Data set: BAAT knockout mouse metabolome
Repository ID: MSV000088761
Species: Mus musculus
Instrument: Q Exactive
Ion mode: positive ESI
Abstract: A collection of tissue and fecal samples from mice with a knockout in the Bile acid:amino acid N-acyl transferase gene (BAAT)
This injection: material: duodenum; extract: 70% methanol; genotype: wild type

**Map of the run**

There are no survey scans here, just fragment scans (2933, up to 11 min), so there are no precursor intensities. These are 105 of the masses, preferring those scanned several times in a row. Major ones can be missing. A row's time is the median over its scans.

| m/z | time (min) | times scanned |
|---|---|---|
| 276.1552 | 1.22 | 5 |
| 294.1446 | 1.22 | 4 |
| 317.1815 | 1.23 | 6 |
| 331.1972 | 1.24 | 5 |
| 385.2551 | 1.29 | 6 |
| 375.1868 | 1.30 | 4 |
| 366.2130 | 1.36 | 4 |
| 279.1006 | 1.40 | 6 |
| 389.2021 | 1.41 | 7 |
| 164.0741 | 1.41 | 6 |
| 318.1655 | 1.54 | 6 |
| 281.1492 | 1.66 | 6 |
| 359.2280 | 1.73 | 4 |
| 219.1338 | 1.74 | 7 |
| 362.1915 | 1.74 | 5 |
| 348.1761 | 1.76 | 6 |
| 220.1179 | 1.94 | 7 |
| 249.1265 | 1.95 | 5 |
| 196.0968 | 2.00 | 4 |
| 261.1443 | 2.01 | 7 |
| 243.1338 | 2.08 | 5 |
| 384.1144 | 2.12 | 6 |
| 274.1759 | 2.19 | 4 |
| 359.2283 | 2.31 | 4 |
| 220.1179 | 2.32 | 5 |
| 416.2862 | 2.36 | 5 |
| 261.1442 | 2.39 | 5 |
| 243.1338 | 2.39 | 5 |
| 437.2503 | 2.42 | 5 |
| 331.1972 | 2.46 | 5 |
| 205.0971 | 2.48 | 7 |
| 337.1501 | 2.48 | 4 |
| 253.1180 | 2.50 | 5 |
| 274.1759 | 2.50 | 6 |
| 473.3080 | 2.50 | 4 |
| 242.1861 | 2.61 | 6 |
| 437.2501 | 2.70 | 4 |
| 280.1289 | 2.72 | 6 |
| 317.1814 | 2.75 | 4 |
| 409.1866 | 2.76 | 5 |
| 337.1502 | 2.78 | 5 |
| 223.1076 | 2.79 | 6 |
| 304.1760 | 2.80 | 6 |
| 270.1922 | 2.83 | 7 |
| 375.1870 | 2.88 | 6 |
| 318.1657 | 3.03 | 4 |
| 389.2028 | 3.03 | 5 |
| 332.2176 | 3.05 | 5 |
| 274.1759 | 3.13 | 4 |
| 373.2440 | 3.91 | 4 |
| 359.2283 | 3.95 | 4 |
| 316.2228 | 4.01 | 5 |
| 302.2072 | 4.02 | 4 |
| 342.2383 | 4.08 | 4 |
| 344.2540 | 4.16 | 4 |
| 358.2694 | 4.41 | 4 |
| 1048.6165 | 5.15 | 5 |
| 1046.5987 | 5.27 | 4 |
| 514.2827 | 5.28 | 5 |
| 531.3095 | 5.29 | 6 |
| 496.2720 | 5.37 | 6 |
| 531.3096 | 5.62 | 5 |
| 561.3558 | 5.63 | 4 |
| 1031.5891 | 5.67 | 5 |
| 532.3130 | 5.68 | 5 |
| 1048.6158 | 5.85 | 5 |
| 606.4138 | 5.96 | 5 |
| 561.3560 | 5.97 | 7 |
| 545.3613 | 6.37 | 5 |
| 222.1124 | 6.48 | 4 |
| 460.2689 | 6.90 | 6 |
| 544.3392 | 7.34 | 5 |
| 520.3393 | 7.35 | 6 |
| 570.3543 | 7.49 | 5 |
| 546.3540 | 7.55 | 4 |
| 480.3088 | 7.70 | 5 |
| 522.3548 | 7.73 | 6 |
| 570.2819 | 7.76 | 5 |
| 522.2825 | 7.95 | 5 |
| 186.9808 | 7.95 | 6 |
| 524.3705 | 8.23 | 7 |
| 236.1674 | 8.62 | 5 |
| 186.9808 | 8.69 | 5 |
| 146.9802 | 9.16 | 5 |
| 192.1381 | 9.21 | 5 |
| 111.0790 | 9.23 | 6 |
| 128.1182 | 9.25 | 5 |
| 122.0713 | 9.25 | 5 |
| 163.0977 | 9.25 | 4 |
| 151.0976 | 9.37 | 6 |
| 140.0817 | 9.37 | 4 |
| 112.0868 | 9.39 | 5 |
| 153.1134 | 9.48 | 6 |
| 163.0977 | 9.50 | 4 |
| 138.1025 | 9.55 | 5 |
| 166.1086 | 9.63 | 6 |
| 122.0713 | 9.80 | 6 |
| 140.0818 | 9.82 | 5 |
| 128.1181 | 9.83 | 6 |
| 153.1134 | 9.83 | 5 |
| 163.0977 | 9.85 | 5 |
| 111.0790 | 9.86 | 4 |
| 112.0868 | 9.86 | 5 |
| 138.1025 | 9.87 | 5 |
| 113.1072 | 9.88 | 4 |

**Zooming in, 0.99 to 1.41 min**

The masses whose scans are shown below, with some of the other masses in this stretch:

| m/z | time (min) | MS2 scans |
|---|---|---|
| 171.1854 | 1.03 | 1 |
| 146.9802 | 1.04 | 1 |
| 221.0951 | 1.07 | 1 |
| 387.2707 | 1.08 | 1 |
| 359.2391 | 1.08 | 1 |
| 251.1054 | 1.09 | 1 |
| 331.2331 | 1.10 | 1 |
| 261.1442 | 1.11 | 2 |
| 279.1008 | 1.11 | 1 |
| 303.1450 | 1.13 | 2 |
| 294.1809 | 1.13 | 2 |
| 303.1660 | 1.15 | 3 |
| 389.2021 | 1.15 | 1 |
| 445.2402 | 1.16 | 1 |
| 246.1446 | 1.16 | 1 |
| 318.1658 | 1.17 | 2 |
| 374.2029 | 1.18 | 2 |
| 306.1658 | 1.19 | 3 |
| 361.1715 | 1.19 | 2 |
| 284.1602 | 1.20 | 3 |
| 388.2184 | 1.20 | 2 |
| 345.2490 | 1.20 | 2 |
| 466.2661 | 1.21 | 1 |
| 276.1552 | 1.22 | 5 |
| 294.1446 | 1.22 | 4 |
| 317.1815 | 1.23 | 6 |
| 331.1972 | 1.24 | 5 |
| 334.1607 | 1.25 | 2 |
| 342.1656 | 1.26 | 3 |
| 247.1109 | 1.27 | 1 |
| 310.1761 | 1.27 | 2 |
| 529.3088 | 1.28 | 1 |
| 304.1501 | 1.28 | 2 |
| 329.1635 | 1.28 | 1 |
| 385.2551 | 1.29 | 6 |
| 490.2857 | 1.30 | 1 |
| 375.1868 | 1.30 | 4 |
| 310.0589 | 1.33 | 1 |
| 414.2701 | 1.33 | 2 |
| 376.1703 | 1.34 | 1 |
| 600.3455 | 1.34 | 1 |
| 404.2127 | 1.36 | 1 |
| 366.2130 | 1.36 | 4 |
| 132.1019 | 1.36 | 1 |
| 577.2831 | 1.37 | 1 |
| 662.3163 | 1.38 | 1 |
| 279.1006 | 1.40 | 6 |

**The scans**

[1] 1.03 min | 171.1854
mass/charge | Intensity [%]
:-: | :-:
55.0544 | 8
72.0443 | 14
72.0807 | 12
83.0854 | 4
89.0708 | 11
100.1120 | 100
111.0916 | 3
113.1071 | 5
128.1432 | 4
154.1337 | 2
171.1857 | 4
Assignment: Ion C10H23N2+, likely [M+H]+ of C10H22N2; structure open. Estimated probability 0.90.
Peaks: 171.1857 C10H23N2+ precursor | 128.1432 C8H18N+ (C2H5N lost) | 113.1071 C6H13N2+ (C4H10 lost) | 100.1120 C6H14N+ (C4H9N lost) | 72.0807 C4H10N+ (C6H13N lost) | 55.0544 C4H7+

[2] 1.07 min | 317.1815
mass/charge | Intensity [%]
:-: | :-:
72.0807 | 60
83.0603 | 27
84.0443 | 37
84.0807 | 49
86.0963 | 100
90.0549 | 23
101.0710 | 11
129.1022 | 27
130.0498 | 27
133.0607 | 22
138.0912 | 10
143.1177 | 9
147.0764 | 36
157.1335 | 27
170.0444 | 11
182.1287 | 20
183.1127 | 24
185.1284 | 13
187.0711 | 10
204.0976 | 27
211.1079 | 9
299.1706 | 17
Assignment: Ion C13H25N4O5+, likely [M+H]+ of C13H24N4O5; structure open. Estimated probability 0.96.
Ranked candidates for C13H24N4O5 [M+H]+: Gly-Ile-Gln, CCC(C)C(NC(=O)CN)C(=O)NC(CCC(N)=O)C(=O)O 0.09 | Gly-Leu-Gln, CC(C)CC(NC(=O)CN)C(=O)NC(CCC(N)=O)C(=O)O 0.05 | Leu-Ala-Asn, CC(C)CC(N)C(=O)NC(C)C(=O)NC(CC(N)=O)C(=O)O 0.04 | none of these 0.82
Peaks: 299.1706 C13H23N4O4+ (H2O lost) | 211.1079 C10H15N2O3+ | 204.0976 C7H14N3O4+ | 187.0711 C7H11N2O4+ | 185.1284 C9H17N2O2+ | 183.1127 C9H15N2O2+ | 182.1287 C9H16N3O+ | 170.0444 C7H8NO4+ | 157.1335 C8H17N2O+ | 147.0764 C5H11N2O3+ | 143.1177 C7H15N2O+ | 138.0912 C8H12NO+ | 133.0607 C4H9N2O3+ | 130.0498 C5H8NO3+ | 129.1022 C6H13N2O+ | 101.0710 C4H9N2O+ | 90.0549 C3H8NO2+ | 86.0963 C5H12N+ | 84.0807 C5H10N+ | 84.0443 C4H6NO+ | 83.0603 C4H7N2+ | 72.0807 C4H10N+

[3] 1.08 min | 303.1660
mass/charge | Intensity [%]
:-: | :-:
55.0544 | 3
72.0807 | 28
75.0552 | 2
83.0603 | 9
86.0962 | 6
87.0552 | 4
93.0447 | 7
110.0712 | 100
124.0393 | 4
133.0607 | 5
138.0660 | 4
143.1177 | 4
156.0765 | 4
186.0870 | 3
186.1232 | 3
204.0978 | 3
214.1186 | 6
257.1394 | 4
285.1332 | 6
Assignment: Ion C12H23N4O5+, likely [M+H]+ of C12H22N4O5; structure open. Estimated probability 0.97.
Peaks: 214.1186 C9H16N3O3+ (C3H7NO2 lost) | 133.0607 C4H9N2O3+ | 124.0393 C6H6NO2+ | 110.0712 C5H8N3+ | 93.0447 C5H5N2+ | 87.0552 C3H7N2O+ | 86.0962 C5H12N+ | 83.0603 C4H7N2+ | 72.0807 C4H10N+

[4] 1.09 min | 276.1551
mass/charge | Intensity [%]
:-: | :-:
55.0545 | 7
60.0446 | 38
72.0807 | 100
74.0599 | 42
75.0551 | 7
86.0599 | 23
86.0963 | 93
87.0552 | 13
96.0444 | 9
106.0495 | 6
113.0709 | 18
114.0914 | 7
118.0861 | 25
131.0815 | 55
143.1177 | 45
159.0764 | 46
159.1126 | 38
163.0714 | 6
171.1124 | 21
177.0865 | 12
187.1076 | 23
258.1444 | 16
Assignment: Ion C11H22N3O5+, likely [M+H]+ of C11H21N3O5; structure open. Estimated probability 0.99.
Ranked candidates for C11H21N3O5 [M+H]+: Gly-Thr-Val, CC(C)C(NC(=O)C(NC(=O)CN)C(C)O)C(=O)O 0.29 | Ser-Ala-Val, CC(NC(=O)C(N)CO)C(=O)NC(C(=O)O)C(C)C 0.13 | Ala-Ser-Val, CC(N)C(=O)NC(CO)C(=O)NC(C(=O)O)C(C)C 0.03 | none of these 0.55
Peaks: 258.1444 C11H20N3O4+ (H2O lost) | 187.1076 C8H15N2O3+ (C3H7NO2 lost) | 177.0865 C6H13N2O4+ (C5H9NO lost) | 171.1124 C8H15N2O2+ | 163.0714 C5H11N2O4+ | 159.1126 C7H15N2O2+ | 159.0764 C6H11N2O3+ | 143.1177 C7H15N2O+ | 131.0815 C5H11N2O2+ | 118.0861 C5H12NO2+ | 114.0914 C6H12NO+ | 113.0709 C5H9N2O+ | 106.0495 C3H8NO3+ | 96.0444 C5H6NO+ | 87.0552 C3H7N2O+ | 86.0963 C5H12N+ | 86.0599 C4H8NO+ | 75.0551 C2H7N2O+ | 74.0599 C3H8NO+ | 72.0807 C4H10N+ | 60.0446 C2H6NO+ | 55.0545 C4H7+

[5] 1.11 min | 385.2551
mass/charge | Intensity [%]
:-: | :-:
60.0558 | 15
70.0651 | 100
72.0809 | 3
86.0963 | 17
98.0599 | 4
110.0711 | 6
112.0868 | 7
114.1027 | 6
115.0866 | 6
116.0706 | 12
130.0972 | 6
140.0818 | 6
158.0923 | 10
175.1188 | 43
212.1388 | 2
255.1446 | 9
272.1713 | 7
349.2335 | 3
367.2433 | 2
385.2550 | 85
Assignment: Ion C17H33N6O4+, likely [M+H]+ of C17H32N6O4; structure open. Estimated probability 1.00. Class: Polypeptides.
Ranked candidates for C17H32N6O4 [M+H]+: leucylprolylarginine, CC(C)CC(N)C(=O)N1CCCC1C(=O)NC(CCCN=C(N)N)C(=O)O 0.18 | Ile-Pro-Arg, CCC(C)C(N)C(=O)N1CCCC1C(=O)NC(CCCN=C(N)N)C(=O)O 0.12 | none of these 0.70
Peaks: 385.2550 C17H33N6O4+ precursor | 272.1713 C11H22N5O3+ | 255.1446 C11H19N4O3+ | 175.1188 C6H15N4O2+ | 158.0923 C6H12N3O2+ | 140.0818 C6H10N3O+ | 130.0972 C5H12N3O+ | 116.0706 C5H10NO2+ | 115.0866 C5H11N2O+ | 114.1027 C5H12N3+ | 112.0868 C5H10N3+ | 110.0711 C5H8N3+ | 86.0963 C5H12N+ | 70.0651 C4H8N+

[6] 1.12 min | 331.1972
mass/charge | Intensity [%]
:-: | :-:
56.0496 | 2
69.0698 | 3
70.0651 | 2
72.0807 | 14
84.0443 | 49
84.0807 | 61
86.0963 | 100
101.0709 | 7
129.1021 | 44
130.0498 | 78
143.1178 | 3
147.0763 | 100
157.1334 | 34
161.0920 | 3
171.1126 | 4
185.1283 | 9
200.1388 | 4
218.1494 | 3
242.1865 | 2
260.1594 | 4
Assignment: Ion C14H27N4O5+, likely [M+H]+ of C14H26N4O5; structure open. Estimated probability 1.00. Class: Polypeptides.
Ranked candidates for C14H26N4O5 [M+H]+: Ala-Leu-Gln, CC(C)CC(NC(=O)C(C)N)C(=O)NC(CCC(N)=O)C(=O)O 0.25 | Ala-Ile-Gln, CCC(C)C(NC(=O)C(C)N)C(=O)NC(CCC(N)=O)C(=O)O 0.11 | none of these 0.64
Peaks: 200.1388 C9H18N3O2+ | 185.1283 C9H17N2O2+ | 157.1334 C8H17N2O+ | 147.0763 C5H11N2O3+ | 130.0498 C5H8NO3+ | 129.1021 C6H13N2O+ | 101.0709 C4H9N2O+ | 86.0963 C5H12N+ | 84.0807 C5H10N+ | 84.0443 C4H6NO+ | 72.0807 C4H10N+

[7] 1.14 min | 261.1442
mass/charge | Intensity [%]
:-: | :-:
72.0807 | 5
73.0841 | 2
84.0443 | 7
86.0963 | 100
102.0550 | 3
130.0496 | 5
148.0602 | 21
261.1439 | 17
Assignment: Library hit: Leu-Glu; C11H20N2O5; [M+H]+; C(=O)(O)C(CCC(=O)O)NC(=O)C(N)CC(C)C. The isomer Isoleucylglutamate (CCC(C)C(N)C(=O)NC(CCC(=O)O)C(=O)O) fits about as well. (Carboxylic acids and derivatives).
Peaks: 261.1439 C11H21N2O5+ precursor | 148.0602 C5H10NO4+ | 130.0496 C5H8NO3+ | 102.0550 C4H8NO2+ | 86.0963 C5H12N+ | 84.0443 C4H6NO+ | 72.0807 C4H10N+

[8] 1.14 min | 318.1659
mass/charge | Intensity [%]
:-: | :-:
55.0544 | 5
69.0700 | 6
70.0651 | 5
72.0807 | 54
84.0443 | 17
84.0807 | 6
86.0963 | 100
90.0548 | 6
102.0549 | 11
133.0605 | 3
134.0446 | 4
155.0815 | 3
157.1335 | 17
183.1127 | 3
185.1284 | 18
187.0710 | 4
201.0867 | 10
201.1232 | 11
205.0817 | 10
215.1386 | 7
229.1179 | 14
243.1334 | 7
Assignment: Ion C13H24N3O6+, likely [M+H]+ of C13H23N3O6; structure open. Estimated probability 1.00.
Peaks: 243.1334 C11H19N2O4+ (C2H5NO2 lost) | 229.1179 C10H17N2O4+ (C3H7NO2 lost) | 215.1386 C10H19N2O3+ | 205.0817 C7H13N2O5+ | 201.1232 C9H17N2O3+ | 201.0867 C8H13N2O4+ | 187.0710 C7H11N2O4+ | 185.1284 C9H17N2O2+ | 157.1335 C8H17N2O+ | 102.0549 C4H8NO2+ | 90.0548 C3H8NO2+ | 86.0963 C5H12N+ | 84.0807 C5H10N+ | 84.0443 C4H6NO+ | 72.0807 C4H10N+ | 70.0651 C4H8N+ | 69.0700 C5H9+ | 55.0544 C4H7+

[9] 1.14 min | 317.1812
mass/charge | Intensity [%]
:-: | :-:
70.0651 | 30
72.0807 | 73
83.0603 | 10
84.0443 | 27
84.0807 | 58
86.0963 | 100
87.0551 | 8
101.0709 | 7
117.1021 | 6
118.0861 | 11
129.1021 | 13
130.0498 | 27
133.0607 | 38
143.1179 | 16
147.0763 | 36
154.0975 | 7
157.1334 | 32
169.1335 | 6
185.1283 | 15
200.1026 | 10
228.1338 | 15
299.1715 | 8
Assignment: Ion C13H25N4O5+, likely [M+H]+ of C13H24N4O5; structure open. Estimated probability 0.98.
Ranked candidates for C13H24N4O5 [M+H]+: Gly-Ile-Gln, CCC(C)C(NC(=O)CN)C(=O)NC(CCC(N)=O)C(=O)O 0.09 | Gly-Leu-Gln, CC(C)CC(NC(=O)CN)C(=O)NC(CCC(N)=O)C(=O)O 0.05 | Leu-Ala-Asn, CC(C)CC(N)C(=O)NC(C)C(=O)NC(CC(N)=O)C(=O)O 0.04 | none of these 0.82
Peaks: 299.1715 C13H23N4O4+ (H2O lost) | 228.1338 C10H18N3O3+ (C3H7NO2 lost) | 200.1026 C8H14N3O3+ | 185.1283 C9H17N2O2+ | 169.1335 C9H17N2O+ | 157.1334 C8H17N2O+ | 154.0975 C7H12N3O+ | 147.0763 C5H11N2O3+ | 143.1179 C7H15N2O+ | 133.0607 C4H9N2O3+ | 130.0498 C5H8NO3+ | 129.1021 C6H13N2O+ | 118.0861 C5H12NO2+ | 117.1021 C5H13N2O+ | 101.0709 C4H9N2O+ | 87.0551 C3H7N2O+ | 86.0963 C5H12N+ | 84.0807 C5H10N+ | 84.0443 C4H6NO+ | 83.0603 C4H7N2+ | 72.0807 C4H10N+ | 70.0651 C4H8N+

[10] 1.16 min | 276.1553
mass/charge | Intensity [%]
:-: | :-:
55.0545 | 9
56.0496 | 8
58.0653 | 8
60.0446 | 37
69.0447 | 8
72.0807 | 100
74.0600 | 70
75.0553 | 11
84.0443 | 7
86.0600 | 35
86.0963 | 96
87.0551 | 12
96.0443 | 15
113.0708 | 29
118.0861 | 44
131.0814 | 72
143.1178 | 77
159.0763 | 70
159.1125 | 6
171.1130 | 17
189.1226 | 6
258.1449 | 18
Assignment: Ion C11H22N3O5+, likely [M+H]+ of C11H21N3O5; structure open. Estimated probability 1.00.
Ranked candidates for C11H21N3O5 [M+H]+: Gly-Thr-Val, CC(C)C(NC(=O)C(NC(=O)CN)C(C)O)C(=O)O 0.29 | Ser-Ala-Val, CC(NC(=O)C(N)CO)C(=O)NC(C(=O)O)C(C)C 0.13 | Ala-Ser-Val, CC(N)C(=O)NC(CO)C(=O)NC(C(=O)O)C(C)C 0.03 | none of these 0.55
Peaks: 258.1449 C11H20N3O4+ (H2O lost) | 189.1226 C8H17N2O3+ (C3H5NO2 lost) | 171.1130 C8H15N2O2+ | 159.1125 C7H15N2O2+ | 159.0763 C6H11N2O3+ | 143.1178 C7H15N2O+ | 131.0814 C5H11N2O2+ | 118.0861 C5H12NO2+ | 113.0708 C5H9N2O+ | 96.0443 C5H6NO+ | 87.0551 C3H7N2O+ | 86.0963 C5H12N+ | 86.0600 C4H8NO+ | 84.0443 C4H6NO+ | 75.0553 C2H7N2O+ | 74.0600 C3H8NO+ | 72.0807 C4H10N+ | 69.0447 C3H5N2+ | 60.0446 C2H6NO+ | 58.0653 C3H8N+ | 56.0496 C3H6N+ | 55.0545 C4H7+

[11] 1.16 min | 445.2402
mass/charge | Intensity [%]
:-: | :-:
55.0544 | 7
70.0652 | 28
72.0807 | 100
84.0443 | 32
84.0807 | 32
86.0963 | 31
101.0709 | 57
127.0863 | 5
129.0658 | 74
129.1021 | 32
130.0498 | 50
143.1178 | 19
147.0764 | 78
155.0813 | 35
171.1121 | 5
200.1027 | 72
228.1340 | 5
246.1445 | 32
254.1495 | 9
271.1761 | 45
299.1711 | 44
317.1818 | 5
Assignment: Ion C18H33N6O7+, likely [M+H]+ of C18H32N6O7; structure open. Estimated probability 0.98.
Peaks: 317.1818 C13H25N4O5+ | 299.1711 C13H23N4O4+ | 271.1761 C12H23N4O3+ | 254.1495 C12H20N3O3+ | 246.1445 C10H20N3O4+ | 228.1340 C10H18N3O3+ | 200.1027 C8H14N3O3+ | 171.1121 C8H15N2O2+ | 155.0813 C7H11N2O2+ | 147.0764 C5H11N2O3+ | 143.1178 C7H15N2O+ | 130.0498 C5H8NO3+ | 129.1021 C6H13N2O+ | 129.0658 C5H9N2O2+ | 127.0863 C6H11N2O+ | 101.0709 C4H9N2O+ | 86.0963 C5H12N+ | 84.0807 C5H10N+ | 84.0443 C4H6NO+ | 72.0807 C4H10N+ | 70.0652 C4H8N+ | 55.0544 C4H7+

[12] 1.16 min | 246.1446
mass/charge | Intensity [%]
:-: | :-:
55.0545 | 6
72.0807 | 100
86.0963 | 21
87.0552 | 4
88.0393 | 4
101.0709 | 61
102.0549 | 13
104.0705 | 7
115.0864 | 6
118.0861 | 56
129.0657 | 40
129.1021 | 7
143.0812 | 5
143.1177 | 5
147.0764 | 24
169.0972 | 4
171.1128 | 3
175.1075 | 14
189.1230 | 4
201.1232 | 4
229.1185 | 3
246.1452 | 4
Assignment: Composition C10H20N3O4+; not identified further. Estimated probability 1.00.
Peaks: 246.1452 C10H20N3O4+ precursor | 189.1230 C8H17N2O3+ (C2H3NO lost) | 175.1075 C7H15N2O3+ (C3H5NO lost) | 147.0764 C5H11N2O3+ (C5H9NO lost) | 143.1177 C7H15N2O+ | 143.0812 C6H11N2O2+ | 129.1021 C6H13N2O+ | 129.0657 C5H9N2O2+ | 118.0861 C5H12NO2+ | 115.0864 C5H11N2O+ | 104.0705 C4H10NO2+ | 102.0549 C4H8NO2+ | 101.0709 C4H9N2O+ | 88.0393 C3H6NO2+ | 86.0963 C5H12N+ | 72.0807 C4H10N+ | 55.0545 C4H7+

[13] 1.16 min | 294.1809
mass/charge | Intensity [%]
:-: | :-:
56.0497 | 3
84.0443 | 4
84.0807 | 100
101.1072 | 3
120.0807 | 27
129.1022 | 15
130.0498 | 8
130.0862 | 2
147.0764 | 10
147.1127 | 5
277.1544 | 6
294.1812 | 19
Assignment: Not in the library, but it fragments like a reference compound (NCCCCC(NC(=O)Cc1ccccc1)C(=O)O) offset by +29.0265 = +CH3N. Likely C15H23N3O3, observed as [M+H]+. The formula is firmer than the structure.
Peaks: 294.1812 C15H24N3O3+ precursor | 277.1544 C15H21N2O3+ (NH3 lost) | 147.1127 C6H15N2O2+ | 130.0862 C6H12NO2+ | 129.1022 C6H13N2O+ | 120.0807 C8H10N+ | 101.1072 C5H13N2+ | 84.0807 C5H10N+ | 56.0497 C3H6N+

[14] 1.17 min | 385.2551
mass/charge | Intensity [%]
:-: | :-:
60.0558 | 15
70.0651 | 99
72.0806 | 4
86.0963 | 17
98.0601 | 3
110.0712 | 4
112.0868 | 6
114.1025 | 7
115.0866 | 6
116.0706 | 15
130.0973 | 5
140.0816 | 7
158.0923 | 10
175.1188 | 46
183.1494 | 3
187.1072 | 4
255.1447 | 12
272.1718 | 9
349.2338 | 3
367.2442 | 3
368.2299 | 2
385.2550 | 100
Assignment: Ion C17H33N6O4+, likely [M+H]+ of C17H32N6O4; structure open. Estimated probability 0.96. Class: Polypeptides.
Ranked candidates for C17H32N6O4 [M+H]+: prolylisoleucylarginine, CCC(C)C(NC(=O)C1CCCN1)C(=O)NC(CCCN=C(N)N)C(=O)O 0.34 | Pro-Leu-Arg, CC(C)CC(NC(=O)C1CCCN1)C(=O)NC(CCCN=C(N)N)C(=O)O 0.05 | none of these 0.61
Peaks: 385.2550 C17H33N6O4+ precursor | 272.1718 C11H22N5O3+ | 255.1447 C11H19N4O3+ | 175.1188 C6H15N4O2+ | 158.0923 C6H12N3O2+ | 140.0816 C6H10N3O+ | 130.0973 C5H12N3O+ | 116.0706 C5H10NO2+ | 115.0866 C5H11N2O+ | 114.1025 C5H12N3+ | 112.0868 C5H10N3+ | 86.0963 C5H12N+ | 70.0651 C4H8N+

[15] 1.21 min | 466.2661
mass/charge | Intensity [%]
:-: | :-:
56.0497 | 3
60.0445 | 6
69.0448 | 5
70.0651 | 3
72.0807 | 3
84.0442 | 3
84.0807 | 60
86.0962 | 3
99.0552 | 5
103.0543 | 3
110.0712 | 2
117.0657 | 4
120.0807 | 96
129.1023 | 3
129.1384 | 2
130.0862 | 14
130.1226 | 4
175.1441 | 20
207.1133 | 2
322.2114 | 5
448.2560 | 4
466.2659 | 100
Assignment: Ion C22H36N5O6+, likely [M+H]+ of C22H35N5O6; structure open. Estimated probability 0.91.
Ranked candidates for C22H35N5O6 [M+H]+: CN(C)CCCCC(NC(=O)C(Cc1ccccc1)NC(=O)C(CO)NC(=O)CN)C(=O)O (in silico) 0.22 | none of these 0.78
Peaks: 466.2659 C22H36N5O6+ precursor | 322.2114 C17H28N3O3+ | 175.1441 C8H19N2O2+ | 130.0862 C6H12NO2+ | 120.0807 C8H10N+ | 117.0657 C4H9N2O2+ | 99.0552 C4H7N2O+ | 84.0807 C5H10N+ | 69.0448 C3H5N2+ | 60.0445 C2H6NO+

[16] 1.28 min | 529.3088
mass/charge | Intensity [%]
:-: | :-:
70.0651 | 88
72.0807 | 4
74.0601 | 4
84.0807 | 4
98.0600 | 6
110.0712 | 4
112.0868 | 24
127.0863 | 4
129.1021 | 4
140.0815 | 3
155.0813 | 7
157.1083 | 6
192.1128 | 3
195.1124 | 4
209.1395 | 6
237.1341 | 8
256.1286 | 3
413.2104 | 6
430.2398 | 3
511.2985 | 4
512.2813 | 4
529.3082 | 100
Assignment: Ion C22H41N8O7+, likely [M+H]+ of C22H40N8O7; structure open. Estimated probability 0.97. Class: Polypeptides.
Ranked candidates for C22H40N8O7 [M+H]+: CC(C)C(NC(=O)C(NC(=O)CNC(=O)C1CCCN1C(=O)C(N)CCCNC(=N)N)C(C)O)C(=O)O (in silico) 0.11 | none of these 0.89
Peaks: 529.3082 C22H41N8O7+ precursor | 512.2813 C22H38N7O7+ (NH3 lost) | 511.2985 C22H39N8O6+ (H2O lost) | 237.1341 C11H17N4O2+ | 209.1395 C10H17N4O+ | 195.1124 C10H15N2O2+ | 157.1083 C6H13N4O+ | 155.0813 C7H11N2O2+ | 129.1021 C6H13N2O+ | 127.0863 C6H11N2O+ | 112.0868 C5H10N3+ | 110.0712 C5H8N3+ | 98.0600 C5H8NO+ | 84.0807 C5H10N+ | 74.0601 C3H8NO+ | 72.0807 C4H10N+ | 70.0651 C4H8N+

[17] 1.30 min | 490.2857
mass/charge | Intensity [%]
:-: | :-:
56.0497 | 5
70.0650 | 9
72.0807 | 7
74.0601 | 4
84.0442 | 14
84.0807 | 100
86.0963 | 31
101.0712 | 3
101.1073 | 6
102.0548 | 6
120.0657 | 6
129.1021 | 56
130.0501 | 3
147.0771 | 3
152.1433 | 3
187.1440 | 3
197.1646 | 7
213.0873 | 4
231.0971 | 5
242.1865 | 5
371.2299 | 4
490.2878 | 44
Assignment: Ion C21H40N5O8+, likely [M+H]+ of C21H39N5O8; structure open. Estimated probability 0.84.
Peaks: 490.2878 C21H40N5O8+ precursor | 242.1865 C12H24N3O2+ | 231.0971 C9H15N2O5+ | 197.1646 C11H21N2O+ | 129.1021 C6H13N2O+ | 120.0657 C4H10NO3+ | 102.0548 C4H8NO2+ | 101.1073 C5H13N2+ | 86.0963 C5H12N+ | 84.0807 C5H10N+ | 84.0442 C4H6NO+ | 74.0601 C3H8NO+ | 72.0807 C4H10N+ | 70.0650 C4H8N+ | 56.0497 C3H6N+

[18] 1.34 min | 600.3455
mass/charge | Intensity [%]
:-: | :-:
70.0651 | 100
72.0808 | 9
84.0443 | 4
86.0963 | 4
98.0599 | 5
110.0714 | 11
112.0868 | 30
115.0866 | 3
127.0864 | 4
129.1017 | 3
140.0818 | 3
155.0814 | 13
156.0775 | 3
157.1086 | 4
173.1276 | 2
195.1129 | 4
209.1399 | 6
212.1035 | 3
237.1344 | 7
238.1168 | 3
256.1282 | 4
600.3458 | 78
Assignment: Composition C25H46N9O8+; not identified further. Estimated probability 0.90. Class: Polypeptides.
Peaks: 600.3458 C25H46N9O8+ precursor | 237.1344 C11H17N4O2+ | 209.1399 C10H17N4O+ | 195.1129 C10H15N2O2+ | 155.0814 C7H11N2O2+ | 127.0864 C6H11N2O+ | 112.0868 C5H10N3+ | 110.0714 C5H8N3+ | 98.0599 C5H8NO+ | 72.0808 C4H10N+ | 70.0651 C4H8N+

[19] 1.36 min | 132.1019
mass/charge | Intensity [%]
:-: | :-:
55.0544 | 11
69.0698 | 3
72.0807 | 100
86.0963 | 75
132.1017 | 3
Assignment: Ion C6H14NO2+, likely [M+H]+ of C6H13NO2; structure open. Estimated probability 0.89. Class: Carboxylic acids and derivatives.
Ranked candidates for C6H13NO2 [M+H]+: 3-Aminocaproic acid, CCCC(N)CC(=O)O 0.08 | Norleucine, CCCCC(N)C(=O)O 0.05 | none of these 0.87
Peaks: 132.1017 C6H14NO2+ precursor | 86.0963 C5H12N+ (CH2O2 lost) | 72.0807 C4H10N+ (C2H4O2 lost) | 55.0544 C4H7+ (C2H7NO2 lost)

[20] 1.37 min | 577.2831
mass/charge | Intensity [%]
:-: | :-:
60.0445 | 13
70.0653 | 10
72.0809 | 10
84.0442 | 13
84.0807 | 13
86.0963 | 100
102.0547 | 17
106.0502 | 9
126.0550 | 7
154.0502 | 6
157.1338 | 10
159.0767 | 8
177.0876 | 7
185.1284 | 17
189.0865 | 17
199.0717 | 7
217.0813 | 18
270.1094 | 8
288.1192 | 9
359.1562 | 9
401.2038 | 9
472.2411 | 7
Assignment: Small ions: 159.0767 C6H11N2O3+, 157.1338 C8H17N2O+, 154.0502 C7H8NO3+, 126.0550 C6H8NO2+, 106.0502 C3H8NO3+, 102.0547 C4H8NO2+, 86.0963 C5H12N+, 84.0807 C5H10N+, 84.0442 C4H6NO+, 72.0809 C4H10N+, 70.0653 C4H8N+, 60.0445 C2H6NO+. Often a marker: 86.0963 (leucine or isoleucine immonium); isomers are possible. Formula candidates: C26H42N4NaO9+, score 0.15. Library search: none.

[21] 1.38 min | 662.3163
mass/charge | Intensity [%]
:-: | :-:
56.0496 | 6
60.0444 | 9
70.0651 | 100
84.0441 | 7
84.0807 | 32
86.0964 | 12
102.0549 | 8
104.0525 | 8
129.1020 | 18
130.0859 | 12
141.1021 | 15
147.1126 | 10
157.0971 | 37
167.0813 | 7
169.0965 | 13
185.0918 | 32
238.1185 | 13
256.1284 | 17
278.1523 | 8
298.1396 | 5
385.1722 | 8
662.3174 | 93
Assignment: Ion formula probably C30H44N7O10+. This spectrum alone may not be enough to confirm it. Estimated probability 0.73.
Ranked candidates for C30H43N7O10 [M+H]+: CC(C)CC(NC(=O)C(N)CC(N)=O)C(=O)NC(CCC(=O)O)C(=O)NC(Cc1c[nH]c2ccccc12)C(=O)NC(C(=O)O)C(C)O (in silico) 0.10 | none of these 0.90
Peaks: 662.3174 C30H44N7O10+ precursor | 385.1722 C16H25N4O7+ | 298.1396 C13H20N3O5+ | 256.1284 C11H18N3O4+ | 238.1185 C11H16N3O3+ | 185.0918 C8H13N2O3+ | 169.0965 C8H13N2O2+ | 167.0813 C8H11N2O2+ | 157.0971 C7H13N2O2+ | 147.1126 C6H15N2O2+ | 141.1021 C7H13N2O+ | 130.0859 C6H12NO2+ | 129.1020 C6H13N2O+ | 102.0549 C4H8NO2+ | 86.0964 C5H12N+ | 84.0807 C5H10N+ | 84.0441 C4H6NO+ | 70.0651 C4H8N+ | 60.0444 C2H6NO+ | 56.0496 C3H6N+

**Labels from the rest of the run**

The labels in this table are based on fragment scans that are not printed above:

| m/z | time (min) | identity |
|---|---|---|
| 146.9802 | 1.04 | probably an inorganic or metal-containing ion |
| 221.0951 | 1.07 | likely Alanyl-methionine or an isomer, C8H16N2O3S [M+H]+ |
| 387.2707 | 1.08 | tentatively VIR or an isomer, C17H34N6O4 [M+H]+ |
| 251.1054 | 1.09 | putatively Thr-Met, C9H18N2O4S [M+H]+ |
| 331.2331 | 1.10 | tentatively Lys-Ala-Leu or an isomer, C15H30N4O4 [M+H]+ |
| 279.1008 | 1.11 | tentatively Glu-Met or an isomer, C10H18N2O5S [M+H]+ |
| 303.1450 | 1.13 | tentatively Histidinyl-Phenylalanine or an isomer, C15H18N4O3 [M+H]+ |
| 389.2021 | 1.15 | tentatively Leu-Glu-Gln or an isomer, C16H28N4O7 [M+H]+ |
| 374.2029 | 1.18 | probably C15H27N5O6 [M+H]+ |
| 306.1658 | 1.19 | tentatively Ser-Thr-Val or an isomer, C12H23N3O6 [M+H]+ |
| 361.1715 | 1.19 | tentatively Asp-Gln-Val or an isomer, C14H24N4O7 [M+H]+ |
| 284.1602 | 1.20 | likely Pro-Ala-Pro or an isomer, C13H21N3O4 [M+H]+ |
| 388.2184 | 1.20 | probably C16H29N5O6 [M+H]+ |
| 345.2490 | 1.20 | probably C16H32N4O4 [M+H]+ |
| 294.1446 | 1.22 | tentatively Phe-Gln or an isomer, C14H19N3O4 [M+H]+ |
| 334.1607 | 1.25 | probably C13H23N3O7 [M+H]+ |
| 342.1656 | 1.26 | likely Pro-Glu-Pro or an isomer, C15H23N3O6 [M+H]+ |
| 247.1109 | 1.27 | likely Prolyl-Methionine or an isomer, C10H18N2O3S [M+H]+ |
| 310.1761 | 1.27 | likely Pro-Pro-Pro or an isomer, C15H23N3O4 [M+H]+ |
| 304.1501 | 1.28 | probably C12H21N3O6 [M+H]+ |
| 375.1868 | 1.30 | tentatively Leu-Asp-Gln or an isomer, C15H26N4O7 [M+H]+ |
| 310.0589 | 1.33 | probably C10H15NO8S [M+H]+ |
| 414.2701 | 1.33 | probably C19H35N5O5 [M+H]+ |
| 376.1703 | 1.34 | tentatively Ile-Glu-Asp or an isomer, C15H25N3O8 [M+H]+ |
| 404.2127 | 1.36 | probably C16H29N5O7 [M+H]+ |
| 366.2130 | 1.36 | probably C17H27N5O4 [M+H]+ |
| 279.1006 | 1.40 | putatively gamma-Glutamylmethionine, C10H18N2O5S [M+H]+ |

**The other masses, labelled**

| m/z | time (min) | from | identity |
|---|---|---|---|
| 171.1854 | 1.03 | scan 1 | probably C10H22N2 [M+H]+ |
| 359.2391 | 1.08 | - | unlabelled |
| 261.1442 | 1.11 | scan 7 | putatively Leu-Glu or an isomer, C11H20N2O5 [M+H]+ |
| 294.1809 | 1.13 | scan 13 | probably C15H23N3O3 [M+H]+ |
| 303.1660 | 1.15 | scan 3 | probably C12H22N4O5 [M+H]+ |
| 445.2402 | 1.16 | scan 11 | probably C18H32N6O7 [M+H]+ |
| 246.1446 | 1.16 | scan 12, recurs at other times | C10H20N3O4+ (perhaps background, or a peak's tail) |
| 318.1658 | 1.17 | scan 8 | probably C13H23N3O6 [M+H]+ |
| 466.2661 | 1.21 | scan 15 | probably C22H35N5O6 [M+H]+ |
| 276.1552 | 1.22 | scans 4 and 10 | probably C11H21N3O5 [M+H]+ |
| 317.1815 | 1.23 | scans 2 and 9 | probably C13H24N4O5 [M+H]+ |
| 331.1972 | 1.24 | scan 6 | probably C14H26N4O5 [M+H]+ |
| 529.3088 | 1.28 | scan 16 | probably C22H40N8O7 [M+H]+ |
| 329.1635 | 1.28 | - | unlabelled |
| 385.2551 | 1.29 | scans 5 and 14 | probably C17H32N6O4 [M+H]+ |
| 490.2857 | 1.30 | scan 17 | probably C21H39N5O8 [M+H]+ |
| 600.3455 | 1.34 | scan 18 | C25H46N9O8+ |
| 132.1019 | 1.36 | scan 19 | probably C6H13NO2 [M+H]+ |
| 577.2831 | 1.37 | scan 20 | unlabelled |
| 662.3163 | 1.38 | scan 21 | tentatively C30H44N7O10+ |